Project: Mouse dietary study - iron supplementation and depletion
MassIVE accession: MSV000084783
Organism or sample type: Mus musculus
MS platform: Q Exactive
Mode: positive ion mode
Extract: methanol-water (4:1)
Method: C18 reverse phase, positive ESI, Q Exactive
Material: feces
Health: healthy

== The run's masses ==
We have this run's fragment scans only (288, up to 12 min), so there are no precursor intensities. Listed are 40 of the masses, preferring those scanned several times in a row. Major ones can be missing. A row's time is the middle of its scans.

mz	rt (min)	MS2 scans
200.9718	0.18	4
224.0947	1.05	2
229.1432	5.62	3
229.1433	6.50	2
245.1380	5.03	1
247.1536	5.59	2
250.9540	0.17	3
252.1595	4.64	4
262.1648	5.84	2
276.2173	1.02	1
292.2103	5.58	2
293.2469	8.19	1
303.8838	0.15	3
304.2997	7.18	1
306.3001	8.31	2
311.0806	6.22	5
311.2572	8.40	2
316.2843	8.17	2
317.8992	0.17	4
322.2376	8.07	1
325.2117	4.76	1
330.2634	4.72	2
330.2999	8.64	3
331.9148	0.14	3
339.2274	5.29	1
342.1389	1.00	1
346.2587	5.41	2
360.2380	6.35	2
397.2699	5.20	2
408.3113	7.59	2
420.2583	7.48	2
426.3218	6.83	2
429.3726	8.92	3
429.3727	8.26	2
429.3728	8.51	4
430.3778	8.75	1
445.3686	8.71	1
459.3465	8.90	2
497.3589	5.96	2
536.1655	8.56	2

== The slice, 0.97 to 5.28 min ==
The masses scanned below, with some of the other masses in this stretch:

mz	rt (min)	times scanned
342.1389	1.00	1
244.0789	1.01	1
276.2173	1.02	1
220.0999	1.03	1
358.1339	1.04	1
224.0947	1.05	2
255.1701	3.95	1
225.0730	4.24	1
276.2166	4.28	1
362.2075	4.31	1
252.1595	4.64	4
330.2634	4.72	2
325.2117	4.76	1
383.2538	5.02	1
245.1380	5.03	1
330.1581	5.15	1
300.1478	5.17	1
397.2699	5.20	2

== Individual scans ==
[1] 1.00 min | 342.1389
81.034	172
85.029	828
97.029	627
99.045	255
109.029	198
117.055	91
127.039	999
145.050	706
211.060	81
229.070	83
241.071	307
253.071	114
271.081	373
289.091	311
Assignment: Likely formula C12H20O10 ([M+NH4]+, ion C12H24NO10+). Confidence 0.99.
Fragment ions:
  81.034 C5H5O+
  85.029 C4H5O2+
  97.029 C5H5O2+
  99.045 C5H7O2+
  109.029 C6H5O2+
  117.055 C5H9O3+
  127.039 C6H7O3+
  145.050 C6H9O4+
  211.060 C10H11O5+
  229.070 C10H13O6+
  241.071 C11H13O6+
  253.071 C12H13O6+
  271.081 C12H15O7+
  289.091 C12H17O8+

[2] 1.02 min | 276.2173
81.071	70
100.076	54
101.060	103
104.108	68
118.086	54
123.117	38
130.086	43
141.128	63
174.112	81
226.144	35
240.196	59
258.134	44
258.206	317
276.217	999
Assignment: Ion formula probably C14H30NO4+. Another ion of the same compound would help confirm this. Confidence 0.65.
Fragment ions:
  81.071 C6H9+
  100.076 C5H10NO+
  101.060 C5H9O2+
  104.108 C5H14NO+
  118.086 C5H12NO2+
  123.117 C9H15+
  130.086 C6H12NO2+
  141.128 C9H17O+
  174.112 C8H16NO3+
  240.196 C14H26NO2+
  258.206 C14H28NO3+
  276.217 precursor

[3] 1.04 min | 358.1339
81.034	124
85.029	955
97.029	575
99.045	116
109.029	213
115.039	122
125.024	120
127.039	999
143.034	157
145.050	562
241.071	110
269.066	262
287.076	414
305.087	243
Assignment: Likely formula C12H20O11 ([M+NH4]+, ion C12H24NO11+). Confidence 0.99.
Fragment ions:
  81.034 C5H5O+
  85.029 C4H5O2+
  97.029 C5H5O2+
  99.045 C5H7O2+
  109.029 C6H5O2+
  115.039 C5H7O3+
  125.024 C6H5O3+
  127.039 C6H7O3+
  143.034 C6H7O4+
  145.050 C6H9O4+
  241.071 C11H13O6+
  269.066 C12H13O7+
  287.076 C12H15O8+
  305.087 C12H17O9+

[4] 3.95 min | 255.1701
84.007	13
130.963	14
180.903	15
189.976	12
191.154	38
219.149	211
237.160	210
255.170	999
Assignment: Likely formula C13H22N2O3 ([M+H]+, ion C13H23N2O3+). Confidence 0.72.
Fragment ions:
  84.007 C3H2NO2+
  191.154 C12H19N2+
  219.149 C13H19N2O+
  237.160 C13H21N2O2+
  255.170 precursor
Possible structures for C13H22N2O3 [M+H]+ (probability):
  O=C(O)CCCCCCCCC(O)c1cnc[nH]1 (in silico) (11%)
  none of these (89%)

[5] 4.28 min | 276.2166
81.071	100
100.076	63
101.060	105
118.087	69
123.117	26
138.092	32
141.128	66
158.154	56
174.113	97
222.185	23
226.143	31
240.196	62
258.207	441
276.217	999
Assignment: Likely formula C14H29NO4 ([M+H]+, ion C14H30NO4+). Confidence 0.84.
Fragment ions:
  81.071 C6H9+
  100.076 C5H10NO+
  101.060 C5H9O2+
  118.087 C5H12NO2+
  123.117 C9H15+
  138.092 C8H12NO+
  141.128 C9H17O+
  158.154 C9H20NO+
  174.113 C8H16NO3+
  222.185 C14H24NO+
  240.196 C14H26NO2+
  258.207 C14H28NO3+
  276.217 precursor

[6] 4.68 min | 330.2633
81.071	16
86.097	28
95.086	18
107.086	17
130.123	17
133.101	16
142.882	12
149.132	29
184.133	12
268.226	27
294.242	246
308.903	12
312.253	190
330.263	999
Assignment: Likely formula C18H35NO4 ([M+H]+, ion C18H36NO4+). Confidence 0.81.
Fragment ions:
  81.071 C6H9+
  86.097 C5H12N+
  95.086 C7H11+
  107.086 C8H11+
  130.123 C7H16NO+
  133.101 C10H13+
  149.132 C11H17+
  184.133 C10H18NO2+
  268.226 C16H30NO2+
  294.242 C18H32NO2+
  312.253 C18H34NO3+
  330.263 precursor

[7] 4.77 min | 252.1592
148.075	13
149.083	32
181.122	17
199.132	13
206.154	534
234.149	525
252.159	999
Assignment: Likely formula C14H21NO3 ([M+H]+, ion C14H22NO3+). Confidence 0.93.
Fragment ions:
  206.154 C13H20NO+
  234.149 C14H20NO2+
  252.159 precursor
Possible structures for C14H21NO3 [M+H]+ (probability):
  CC(C)CC(NCCc1ccc(O)cc1)C(=O)O (10%)
  8-(5-hydroxy-6-methyl-2-pyridinyl)octanoic acid, Cc1nc(CCCCCCCC(=O)O)ccc1O (6%)
  2-[(2-hydroxy-2-phenylethyl)amino]-4-methylpentanoic acid, CC(C)CC(NCC(O)c1ccccc1)C(=O)O (5%)
  none of these (79%)

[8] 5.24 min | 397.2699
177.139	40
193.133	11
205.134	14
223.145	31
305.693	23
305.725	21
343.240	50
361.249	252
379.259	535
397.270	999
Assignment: Ion formula C21H37N2O5+; adduct and structure open. Confidence 0.93.
Fragment ions:
  177.139 C11H17N2+
  223.145 C12H19N2O2+
  343.240 C21H31N2O2+
  361.249 C21H33N2O3+
  379.259 C21H35N2O4+
  397.270 precursor

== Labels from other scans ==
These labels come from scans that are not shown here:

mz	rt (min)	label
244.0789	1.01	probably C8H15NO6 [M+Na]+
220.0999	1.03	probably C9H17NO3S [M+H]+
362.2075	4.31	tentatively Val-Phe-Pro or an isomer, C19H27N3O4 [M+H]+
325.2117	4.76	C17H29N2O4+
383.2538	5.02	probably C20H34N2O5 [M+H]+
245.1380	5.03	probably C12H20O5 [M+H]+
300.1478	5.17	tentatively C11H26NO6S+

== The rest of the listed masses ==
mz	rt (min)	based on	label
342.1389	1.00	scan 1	probably C12H20O10 [M+NH4]+
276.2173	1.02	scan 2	tentatively C14H30NO4+
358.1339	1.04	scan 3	probably C12H20O11 [M+NH4]+
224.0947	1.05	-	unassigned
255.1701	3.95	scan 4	probably C13H22N2O3 [M+H]+
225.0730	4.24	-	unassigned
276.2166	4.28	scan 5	probably C14H29NO4 [M+H]+
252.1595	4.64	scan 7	probably C14H21NO3 [M+H]+
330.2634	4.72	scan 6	probably C18H35NO4 [M+H]+
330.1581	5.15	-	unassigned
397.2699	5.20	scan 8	C21H37N2O5+